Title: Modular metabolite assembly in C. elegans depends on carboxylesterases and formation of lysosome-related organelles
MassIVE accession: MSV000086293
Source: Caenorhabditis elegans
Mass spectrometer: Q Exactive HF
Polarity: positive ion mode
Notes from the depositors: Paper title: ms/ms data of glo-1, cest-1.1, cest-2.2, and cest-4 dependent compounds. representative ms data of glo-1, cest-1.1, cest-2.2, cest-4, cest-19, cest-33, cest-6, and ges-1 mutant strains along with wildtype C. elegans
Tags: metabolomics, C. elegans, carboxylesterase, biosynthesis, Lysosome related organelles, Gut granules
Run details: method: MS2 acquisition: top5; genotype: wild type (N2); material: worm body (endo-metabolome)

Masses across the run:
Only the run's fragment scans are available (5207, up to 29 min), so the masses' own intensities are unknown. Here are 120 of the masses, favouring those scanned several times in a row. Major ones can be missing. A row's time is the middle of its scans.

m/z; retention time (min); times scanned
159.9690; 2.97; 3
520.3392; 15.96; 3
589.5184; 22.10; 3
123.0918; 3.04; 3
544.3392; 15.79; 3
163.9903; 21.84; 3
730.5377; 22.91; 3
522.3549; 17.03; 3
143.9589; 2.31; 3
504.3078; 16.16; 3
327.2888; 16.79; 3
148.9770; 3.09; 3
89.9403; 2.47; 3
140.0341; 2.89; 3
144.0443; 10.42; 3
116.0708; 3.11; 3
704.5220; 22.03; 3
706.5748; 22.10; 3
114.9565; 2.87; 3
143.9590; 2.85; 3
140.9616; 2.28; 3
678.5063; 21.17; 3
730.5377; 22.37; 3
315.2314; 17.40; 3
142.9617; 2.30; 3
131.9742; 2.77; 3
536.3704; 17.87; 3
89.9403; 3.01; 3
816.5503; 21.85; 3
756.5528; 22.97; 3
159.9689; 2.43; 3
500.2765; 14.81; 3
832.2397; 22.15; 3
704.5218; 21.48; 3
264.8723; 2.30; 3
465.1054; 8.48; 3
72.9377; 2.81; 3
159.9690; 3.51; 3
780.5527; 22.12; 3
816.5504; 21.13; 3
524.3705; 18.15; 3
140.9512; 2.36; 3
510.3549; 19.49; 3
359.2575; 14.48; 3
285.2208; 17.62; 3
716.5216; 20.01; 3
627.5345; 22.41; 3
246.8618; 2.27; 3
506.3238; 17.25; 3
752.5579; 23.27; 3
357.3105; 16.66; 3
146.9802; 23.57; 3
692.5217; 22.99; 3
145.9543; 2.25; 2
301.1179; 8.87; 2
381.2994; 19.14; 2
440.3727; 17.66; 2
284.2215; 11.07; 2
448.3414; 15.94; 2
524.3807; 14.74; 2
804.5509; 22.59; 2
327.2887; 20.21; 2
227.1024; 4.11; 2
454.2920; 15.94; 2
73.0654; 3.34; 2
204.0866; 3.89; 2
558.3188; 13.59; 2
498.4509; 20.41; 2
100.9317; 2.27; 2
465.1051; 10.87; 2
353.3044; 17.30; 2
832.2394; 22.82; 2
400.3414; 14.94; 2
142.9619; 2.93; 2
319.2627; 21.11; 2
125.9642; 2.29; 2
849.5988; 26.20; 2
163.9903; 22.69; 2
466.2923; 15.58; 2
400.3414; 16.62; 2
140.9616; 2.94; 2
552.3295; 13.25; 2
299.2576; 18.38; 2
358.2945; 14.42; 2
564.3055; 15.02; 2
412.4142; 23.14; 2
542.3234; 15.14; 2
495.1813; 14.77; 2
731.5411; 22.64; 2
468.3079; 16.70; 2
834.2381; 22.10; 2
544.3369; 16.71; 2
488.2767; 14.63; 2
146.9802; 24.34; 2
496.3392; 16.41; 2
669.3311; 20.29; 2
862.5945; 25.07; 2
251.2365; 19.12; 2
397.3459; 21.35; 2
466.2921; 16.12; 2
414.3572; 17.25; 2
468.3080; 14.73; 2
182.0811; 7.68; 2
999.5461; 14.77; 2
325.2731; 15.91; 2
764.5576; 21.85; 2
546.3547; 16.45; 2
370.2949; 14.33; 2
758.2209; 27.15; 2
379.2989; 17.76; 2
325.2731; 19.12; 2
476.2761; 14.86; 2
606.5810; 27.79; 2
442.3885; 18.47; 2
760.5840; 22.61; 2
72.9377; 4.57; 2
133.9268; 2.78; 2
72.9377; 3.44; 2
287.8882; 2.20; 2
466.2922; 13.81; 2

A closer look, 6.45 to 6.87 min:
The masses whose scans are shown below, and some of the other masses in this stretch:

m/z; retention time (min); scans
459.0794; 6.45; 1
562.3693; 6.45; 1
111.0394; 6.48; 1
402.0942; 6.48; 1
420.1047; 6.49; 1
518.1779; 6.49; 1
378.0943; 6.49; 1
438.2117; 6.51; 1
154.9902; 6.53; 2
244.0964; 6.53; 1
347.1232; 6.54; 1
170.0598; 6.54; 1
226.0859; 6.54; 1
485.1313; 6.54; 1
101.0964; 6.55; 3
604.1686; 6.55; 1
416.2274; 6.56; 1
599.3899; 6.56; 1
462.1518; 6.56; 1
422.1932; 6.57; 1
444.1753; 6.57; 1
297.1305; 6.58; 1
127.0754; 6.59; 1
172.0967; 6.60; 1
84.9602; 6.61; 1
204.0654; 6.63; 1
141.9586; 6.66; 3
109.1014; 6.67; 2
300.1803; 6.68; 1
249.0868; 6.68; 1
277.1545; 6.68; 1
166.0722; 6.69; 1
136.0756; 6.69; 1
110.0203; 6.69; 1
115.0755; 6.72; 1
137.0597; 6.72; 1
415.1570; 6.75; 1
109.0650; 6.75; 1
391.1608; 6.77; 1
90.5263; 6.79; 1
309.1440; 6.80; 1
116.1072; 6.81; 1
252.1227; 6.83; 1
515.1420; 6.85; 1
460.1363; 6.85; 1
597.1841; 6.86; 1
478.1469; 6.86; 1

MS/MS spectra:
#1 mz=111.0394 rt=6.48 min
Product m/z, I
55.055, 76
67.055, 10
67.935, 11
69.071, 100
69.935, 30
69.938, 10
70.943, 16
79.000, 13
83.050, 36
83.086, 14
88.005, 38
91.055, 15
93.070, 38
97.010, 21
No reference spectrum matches. No formula scored well.

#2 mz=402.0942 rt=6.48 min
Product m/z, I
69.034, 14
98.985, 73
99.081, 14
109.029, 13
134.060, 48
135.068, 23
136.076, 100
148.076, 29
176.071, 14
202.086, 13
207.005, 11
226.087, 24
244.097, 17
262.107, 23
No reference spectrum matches. No formula scored well. By mass alone: 136.076 C8H10NO+, 134.060 C8H8NO+, 109.029 C6H5O2+, 99.081 C6H11O+, 69.034 C4H5O+.

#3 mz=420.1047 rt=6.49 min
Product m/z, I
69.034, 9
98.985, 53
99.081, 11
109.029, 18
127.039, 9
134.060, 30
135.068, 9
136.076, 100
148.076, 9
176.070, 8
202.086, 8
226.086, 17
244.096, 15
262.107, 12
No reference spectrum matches. No formula scored well. By mass alone: 136.076 C8H10NO+, 134.060 C8H8NO+, 127.039 C6H7O3+, 109.029 C6H5O2+, 99.081 C6H11O+, 69.034 C4H5O+.

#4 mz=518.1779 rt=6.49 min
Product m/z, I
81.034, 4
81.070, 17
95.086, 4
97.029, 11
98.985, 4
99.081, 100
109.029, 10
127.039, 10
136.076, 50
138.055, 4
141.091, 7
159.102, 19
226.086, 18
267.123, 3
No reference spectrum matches. Candidate ion formulas, none certain: C27H29NNaO8+, score 0.29. By mass alone: 159.102 C8H15O3+, 141.091 C8H13O2+, 136.076 C8H10NO+, 127.039 C6H7O3+, 109.029 C6H5O2+, 99.081 C6H11O+, 97.029 C5H5O2+, 81.070 C6H9+.

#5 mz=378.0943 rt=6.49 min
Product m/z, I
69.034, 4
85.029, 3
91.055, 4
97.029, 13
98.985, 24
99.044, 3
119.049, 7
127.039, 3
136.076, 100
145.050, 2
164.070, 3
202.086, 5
Tentative composition C14H21NO9P+.
Fragment ions:
97.029 C5H5O2+
98.985 H4O4P+
119.049 C8H7O+
136.076 C8H10NO+
202.086 C12H12NO2+

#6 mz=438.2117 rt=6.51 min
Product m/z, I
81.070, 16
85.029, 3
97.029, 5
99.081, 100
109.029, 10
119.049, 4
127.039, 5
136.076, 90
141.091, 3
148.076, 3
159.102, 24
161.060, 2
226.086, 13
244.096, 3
Tentative composition C22H32NO8+.
Fragment ions:
81.070 C6H9+
97.029 C5H5O2+
99.081 C6H11O+
109.029 C6H5O2+
119.049 C8H7O+
127.039 C6H7O3+
136.076 C8H10NO+
159.102 C8H15O3+
226.086 C14H12NO2+

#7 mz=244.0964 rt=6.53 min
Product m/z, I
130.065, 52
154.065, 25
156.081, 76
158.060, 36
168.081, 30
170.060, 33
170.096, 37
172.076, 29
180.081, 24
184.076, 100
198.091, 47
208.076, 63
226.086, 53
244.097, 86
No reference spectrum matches. No formula scored well. Mass differences fit H2O to 226.086, 2 H2O to 208.076, CH2O2 to 198.091, C2H4O2 to 184.076. By mass alone: 156.081 C11H10N+, 130.065 C9H8N+.

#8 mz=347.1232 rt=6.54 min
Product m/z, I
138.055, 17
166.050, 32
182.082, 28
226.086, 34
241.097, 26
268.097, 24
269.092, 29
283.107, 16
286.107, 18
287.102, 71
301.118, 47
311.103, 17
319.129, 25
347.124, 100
Ion C17H19N2O6+, likely [M+H]+ of C17H18N2O6; structure open.
Fragment ions:
138.055 C7H8NO2+
166.050 C8H8NO3+
182.082 C9H12NO3+
226.086 C14H12NO2+
268.097 C16H14NO3+ (CH5NO3 lost)
283.107 C13H17NO6+•
311.103 C17H15N2O4+ (2 H2O lost)
319.129 C16H19N2O5+ (CO lost)
347.124 C17H19N2O6+ (precursor)

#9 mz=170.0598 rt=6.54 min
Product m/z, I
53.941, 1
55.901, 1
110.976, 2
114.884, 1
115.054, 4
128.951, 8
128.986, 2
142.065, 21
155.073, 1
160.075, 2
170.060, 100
[M+H-H2O]+ of C11H9NO2; best candidate, uncertain: Indoleacrylic acid, O=C(O)C=Cc1c[nH]c2ccccc12.
Fragment ions:
115.054 C9H7+ (C2HNO lost)
142.065 C10H8N+ (CO lost)
170.060 C11H8NO+ (precursor)
Structure candidates for C11H9NO2 [M+H-H2O]+, most likely first:
Indoleacrylic acid, O=C(O)C=Cc1c[nH]c2ccccc12, p=60%
3-amino-2-naphthoic acid, Nc1cc2ccccc2cc1C(=O)O, p=11%
something else, p=29%

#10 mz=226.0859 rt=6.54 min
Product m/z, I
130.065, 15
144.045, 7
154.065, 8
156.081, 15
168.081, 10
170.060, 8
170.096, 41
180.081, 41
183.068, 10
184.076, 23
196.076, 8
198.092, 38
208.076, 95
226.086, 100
The ion is C14H12NO2+. Class: Indoles and derivatives.
Fragment ions:
130.065 C9H8N+ (C5H4O2 lost)
144.045 C9H6NO+ (C5H6O lost)
154.065 C11H8N+ (C3H4O2 lost)
156.081 C11H10N+ (C3H2O2 lost)
168.081 C12H10N+ (C2H2O2 lost)
170.060 C11H8NO+ (C3H4O lost)
170.096 C12H12N+ (C2O2 lost)
180.081 C13H10N+ (CH2O2 lost)
183.068 C12H9NO+•
184.076 C12H10NO+ (C2H2O lost)
196.076 C13H10NO+ (CH2O lost)
198.092 C13H12NO+ (CO lost)
208.076 C14H10NO+ (H2O lost)
226.086 C14H12NO2+ (precursor)

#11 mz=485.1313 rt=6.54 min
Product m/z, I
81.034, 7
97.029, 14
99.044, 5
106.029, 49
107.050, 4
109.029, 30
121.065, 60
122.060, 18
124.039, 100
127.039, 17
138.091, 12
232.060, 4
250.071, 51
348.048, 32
Ion C20H26N2O10P+, likely [M+H]+ of C20H25N2O10P; structure open.
Fragment ions:
81.034 C5H5O+
97.029 C5H5O2+
99.044 C5H7O2+
106.029 C6H4NO+
107.050 C7H7O+
109.029 C6H5O2+
121.065 C8H9O+
122.060 C7H8NO+
124.039 C6H6NO2+
127.039 C6H7O3+
138.091 C8H12NO+
232.060 C12H10NO4+
Structure candidates for C20H25N2O10P [M+H]+, most likely first:
NCCc1ccc(OC2OC(CO)C(O)C(OP(=O)(O)O)C2OC(=O)c2cccnc2)cc1, p=23%
NCCc1ccc(OC2OC(COC(=O)c3cccnc3)C(O)C(OP(=O)(O)O)C2O)cc1 (in silico), p=9%
something else, p=68%

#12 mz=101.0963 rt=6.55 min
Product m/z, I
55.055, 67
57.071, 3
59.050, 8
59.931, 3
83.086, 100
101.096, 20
Ion C6H13O+, likely [M+H]+ of C6H12O; structure open.
Fragment ions:
55.055 C4H7+ (C2H6O lost)
59.050 C3H7O+ (C3H6 lost)
83.086 C6H11+ (H2O lost)
101.096 C6H13O+ (precursor)

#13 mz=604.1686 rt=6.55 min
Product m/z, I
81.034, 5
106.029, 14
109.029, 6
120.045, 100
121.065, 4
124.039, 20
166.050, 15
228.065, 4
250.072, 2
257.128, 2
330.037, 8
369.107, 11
Ion C27H31N3O11P+, likely [M+H]+ of C27H30N3O11P; structure open. Class: Benzene and substituted derivatives.
Fragment ions:
81.034 C5H5O+
106.029 C6H4NO+
109.029 C6H5O2+
120.045 C7H6NO+
124.039 C6H6NO2+
166.050 C8H8NO3+
369.107 C12H22N2O9P+
Structure candidates for C27H30N3O11P [M+H]+, most likely first:
NCCc1ccc(OC2OC(COC(=O)c3ccccc3N)C(O)C(OP(=O)(O)O)C2OC(=O)c2cccnc2)cc1, p=9%
NCCc1ccc(OC2OC(COC(=O)c3cccnc3)C(O)C(OP(=O)(O)O)C2OC(=O)c2ccccc2N)cc1 (in silico), p=5%
something else, p=86%

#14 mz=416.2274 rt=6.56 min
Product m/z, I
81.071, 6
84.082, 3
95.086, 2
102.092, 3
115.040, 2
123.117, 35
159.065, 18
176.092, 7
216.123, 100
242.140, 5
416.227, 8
Ion C20H34NO8+, likely [M+H]+ of C20H33NO8; structure open.
Fragment ions:
81.071 C6H9+
123.117 C9H15+
159.065 C7H11O4+
176.092 C7H14NO4+
216.123 C10H18NO4+
242.140 C12H20NO4+
416.227 C20H34NO8+ (precursor)
Structure candidates for C20H33NO8 [M+H]+, most likely first:
COC(=O)CCC(=O)OCCN1C(C)(C)CC(OC(=O)CCC(=O)O)CC1(C)C (in silico), p=13%
something else, p=87%

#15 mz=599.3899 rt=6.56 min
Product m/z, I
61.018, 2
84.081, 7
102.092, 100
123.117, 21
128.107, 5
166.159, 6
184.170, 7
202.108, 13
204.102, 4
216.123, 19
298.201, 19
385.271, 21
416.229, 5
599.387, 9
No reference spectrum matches. No formula scored well. By mass alone: 166.159 C11H20N+, 123.117 C9H15+, 102.092 C5H12NO+, 84.081 C5H10N+.

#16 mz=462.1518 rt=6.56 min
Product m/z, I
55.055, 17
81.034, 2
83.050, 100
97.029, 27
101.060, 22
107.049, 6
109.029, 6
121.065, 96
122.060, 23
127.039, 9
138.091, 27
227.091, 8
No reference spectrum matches. No formula scored well. By mass alone: 138.091 C8H12NO+, 122.060 C7H8NO+, 121.065 C8H9O+, 109.029 C6H5O2+, 107.049 C7H7O+, 101.060 C5H9O2+, 97.029 C5H5O2+, 83.050 C5H7O+.

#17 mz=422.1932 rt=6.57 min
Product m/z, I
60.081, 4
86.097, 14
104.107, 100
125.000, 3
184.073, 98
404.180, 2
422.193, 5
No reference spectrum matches. Candidate ion formulas, none certain: C18H33NO8P+, score 0.71; C23H29NNaO5+, score 0.25. Top candidate: [M+H]+ of C18H32NO8P. Assuming C18H33NO8P+: fragments: 184.073 C5H15NO4P+, 104.107 C5H14NO+, 86.097 C5H12N+, 60.081 C3H10N+.

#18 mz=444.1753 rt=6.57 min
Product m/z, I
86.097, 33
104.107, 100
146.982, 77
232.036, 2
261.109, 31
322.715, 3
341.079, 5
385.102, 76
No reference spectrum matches. No formula scored well. By mass alone: 104.107 C5H14NO+, 86.097 C5H12N+.

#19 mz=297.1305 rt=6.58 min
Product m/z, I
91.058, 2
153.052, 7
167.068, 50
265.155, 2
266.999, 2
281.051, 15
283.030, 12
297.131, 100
[M+Na]+ of C13H22O6; a weak lead is ascr#7, CC(CCC=CC(=O)O)OC1OC(C)C(O)CC1O or something close to it.
Fragment ions:
153.052 C6H10NaO3+
167.068 C7H12NaO3+
297.131 C13H22NaO6+ (precursor)
Structure candidates for C13H22O6 [M+Na]+, most likely first:
ascr#7, CC(CCC=CC(=O)O)OC1OC(C)C(O)CC1O, p=20%
oscr#7, CC1OC(OCCCCC=CC(=O)O)C(O)CC1O, p=5%
something else, p=75%

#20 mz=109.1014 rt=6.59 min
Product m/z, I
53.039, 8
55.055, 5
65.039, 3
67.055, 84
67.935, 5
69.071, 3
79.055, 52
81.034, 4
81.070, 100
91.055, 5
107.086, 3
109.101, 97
The ion is C8H13+. May be an in-source fragment.
Fragment ions:
53.039 C4H5+ (C4H8 lost)
55.055 C4H7+ (C4H6 lost)
67.055 C5H7+ (C3H6 lost)
79.055 C6H7+ (C2H6 lost)
81.070 C6H9+ (C2H4 lost)
109.101 C8H13+ (precursor)

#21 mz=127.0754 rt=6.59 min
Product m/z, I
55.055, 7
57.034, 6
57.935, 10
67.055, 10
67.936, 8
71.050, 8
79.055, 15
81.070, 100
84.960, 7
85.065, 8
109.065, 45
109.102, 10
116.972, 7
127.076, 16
Ion C7H11O2+, likely [M+H]+ of C7H10O2; structure open.
Fragment ions:
55.055 C4H7+ (C3H4O2 lost)
57.034 C3H5O+ (C4H6O lost)
67.055 C5H7+ (C2H4O2 lost)
71.050 C4H7O+ (C3H4O lost)
79.055 C6H7+ (CH4O2 lost)
81.070 C6H9+ (CH2O2 lost)
85.065 C5H9O+ (C2H2O lost)
109.065 C7H9O+ (H2O lost)
127.076 C7H11O2+ (precursor)

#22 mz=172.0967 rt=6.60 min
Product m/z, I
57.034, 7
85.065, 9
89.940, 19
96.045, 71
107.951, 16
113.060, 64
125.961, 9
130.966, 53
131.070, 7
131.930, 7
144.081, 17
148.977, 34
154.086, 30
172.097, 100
Tentative composition C8H14NO3+.
Fragment ions:
57.034 C3H5O+
85.065 C5H9O+ (C3H5NO2 lost)
96.045 C5H6NO+ (C3H8O2 lost)
113.060 C6H9O2+ (C2H5NO lost)
154.086 C8H12NO2+ (H2O lost)
172.097 C8H14NO3+ (precursor)

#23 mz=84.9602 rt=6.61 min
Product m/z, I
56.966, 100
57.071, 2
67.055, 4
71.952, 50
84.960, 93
Reads as inorganic or metal-containing ion.

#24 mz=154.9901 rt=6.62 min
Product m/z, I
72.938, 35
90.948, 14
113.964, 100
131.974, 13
Reads as inorganic or metal-containing ion.

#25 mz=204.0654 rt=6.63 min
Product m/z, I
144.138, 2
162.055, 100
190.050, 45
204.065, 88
Ion C11H10NO3+, likely [M+H]+ of C11H9NO3; structure open.
Fragment ions:
162.055 C9H8NO2+ (C2H2O lost)
190.050 C10H8NO3+ (CH2 lost)
204.065 C11H10NO3+ (precursor)

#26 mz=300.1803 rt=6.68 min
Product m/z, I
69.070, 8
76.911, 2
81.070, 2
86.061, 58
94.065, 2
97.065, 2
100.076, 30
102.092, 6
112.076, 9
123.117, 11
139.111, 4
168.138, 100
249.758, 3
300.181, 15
The ion is C15H26NO5+.
Fragment ions:
69.070 C5H9+
86.061 C4H8NO+
100.076 C5H10NO+
102.092 C5H12NO+
112.076 C6H10NO+
123.117 C9H15+
168.138 C10H18NO+
300.181 C15H26NO5+ (precursor)

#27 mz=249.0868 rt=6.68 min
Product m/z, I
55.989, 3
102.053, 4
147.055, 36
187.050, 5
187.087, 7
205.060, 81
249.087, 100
Ion C12H13N2O4+, likely [M+H]+ of C12H12N2O4; structure open.

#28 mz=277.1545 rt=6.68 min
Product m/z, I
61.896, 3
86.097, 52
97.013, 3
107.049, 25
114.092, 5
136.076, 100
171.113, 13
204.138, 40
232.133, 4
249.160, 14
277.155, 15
Level 2: Cyclo(Tyr-Leu) | C15H20N2O3 | [M+H]+ | C1(=O)NC(CC(C)C)C(=O)NC1Cc1ccc(O)cc1 No standard was run, so an isomer is possible. (Organic acids and derivatives > Carboxylic acids and derivatives).
Fragment ions:
86.097 C5H12N+
107.049 C7H7O+
136.076 C8H10NO+
171.113 C8H15N2O2+
204.138 C13H18NO+ (C2H3NO2 lost)
277.155 C15H21N2O3+ (precursor)

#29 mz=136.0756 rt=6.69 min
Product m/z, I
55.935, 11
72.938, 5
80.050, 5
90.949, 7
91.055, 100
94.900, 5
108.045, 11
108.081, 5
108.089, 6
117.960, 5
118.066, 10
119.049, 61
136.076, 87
The ion is C8H10NO+.
Fragment ions:
80.050 C5H6N+ (C3H4O lost)
91.055 C7H7+ (CH3NO lost)
108.045 C6H6NO+ (C2H4 lost)
108.081 C7H10N+ (CO lost)
118.066 C8H8N+ (H2O lost)
119.049 C8H7O+ (NH3 lost)
136.076 C8H10NO+ (precursor)

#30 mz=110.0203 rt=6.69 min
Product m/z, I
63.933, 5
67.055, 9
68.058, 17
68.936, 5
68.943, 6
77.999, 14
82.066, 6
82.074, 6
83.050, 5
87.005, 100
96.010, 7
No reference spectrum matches. No formula scored well.

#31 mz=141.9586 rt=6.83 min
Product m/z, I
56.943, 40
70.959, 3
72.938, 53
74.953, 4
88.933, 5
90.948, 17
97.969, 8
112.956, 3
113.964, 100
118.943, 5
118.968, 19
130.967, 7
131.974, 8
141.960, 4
Reads as inorganic or metal-containing ion.

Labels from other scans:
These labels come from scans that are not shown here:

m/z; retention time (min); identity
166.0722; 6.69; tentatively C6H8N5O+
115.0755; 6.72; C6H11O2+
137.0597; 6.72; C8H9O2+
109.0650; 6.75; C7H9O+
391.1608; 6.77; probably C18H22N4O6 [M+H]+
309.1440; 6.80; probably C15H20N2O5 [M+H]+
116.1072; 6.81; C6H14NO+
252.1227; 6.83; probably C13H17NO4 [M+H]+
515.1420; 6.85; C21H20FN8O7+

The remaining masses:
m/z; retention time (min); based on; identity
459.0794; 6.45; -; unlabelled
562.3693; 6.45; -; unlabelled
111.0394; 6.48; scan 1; unlabelled
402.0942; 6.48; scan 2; unlabelled
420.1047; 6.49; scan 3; unlabelled
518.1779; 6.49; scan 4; unlabelled
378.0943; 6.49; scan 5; tentatively C14H21NO9P+
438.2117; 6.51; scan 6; tentatively C22H32NO8+
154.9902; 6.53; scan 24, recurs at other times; probably an inorganic or metal-containing ion (perhaps background, or a peak's tail)
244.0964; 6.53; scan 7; unlabelled
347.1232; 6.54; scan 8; probably C17H18N2O6 [M+H]+
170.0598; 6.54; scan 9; tentatively Indoleacrylic acid, C11H9NO2 [M+H-H2O]+
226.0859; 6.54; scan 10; C14H12NO2+
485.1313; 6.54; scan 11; probably C20H25N2O10P [M+H]+
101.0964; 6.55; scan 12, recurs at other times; probably C6H12O [M+H]+ (perhaps background, or a peak's tail)
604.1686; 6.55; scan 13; probably C27H30N3O11P [M+H]+
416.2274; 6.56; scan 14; probably C20H33NO8 [M+H]+
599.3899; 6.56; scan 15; unlabelled
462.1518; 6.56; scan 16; unlabelled
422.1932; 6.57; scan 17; unlabelled
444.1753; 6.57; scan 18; unlabelled
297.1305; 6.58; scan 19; tentatively ascr#7 or an isomer, C13H22O6 [M+Na]+
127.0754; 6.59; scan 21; probably C7H10O2 [M+H]+
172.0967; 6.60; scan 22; tentatively C8H14NO3+
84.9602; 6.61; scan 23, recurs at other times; probably an inorganic or metal-containing ion (perhaps background, or a peak's tail)
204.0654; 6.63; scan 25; probably C11H9NO3 [M+H]+
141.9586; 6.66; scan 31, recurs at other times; probably an inorganic or metal-containing ion (perhaps background, or a peak's tail)
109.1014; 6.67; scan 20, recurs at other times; C8H13+ (perhaps background, or a peak's tail)
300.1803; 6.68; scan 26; C15H26NO5+
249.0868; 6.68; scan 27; probably C12H12N2O4 [M+H]+
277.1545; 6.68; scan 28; putatively Cyclo(Tyr-Leu) or an isomer, C15H20N2O3 [M+H]+
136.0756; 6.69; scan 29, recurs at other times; C8H10NO+ (perhaps background, or a peak's tail)
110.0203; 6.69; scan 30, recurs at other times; unlabelled (perhaps background, or a peak's tail)
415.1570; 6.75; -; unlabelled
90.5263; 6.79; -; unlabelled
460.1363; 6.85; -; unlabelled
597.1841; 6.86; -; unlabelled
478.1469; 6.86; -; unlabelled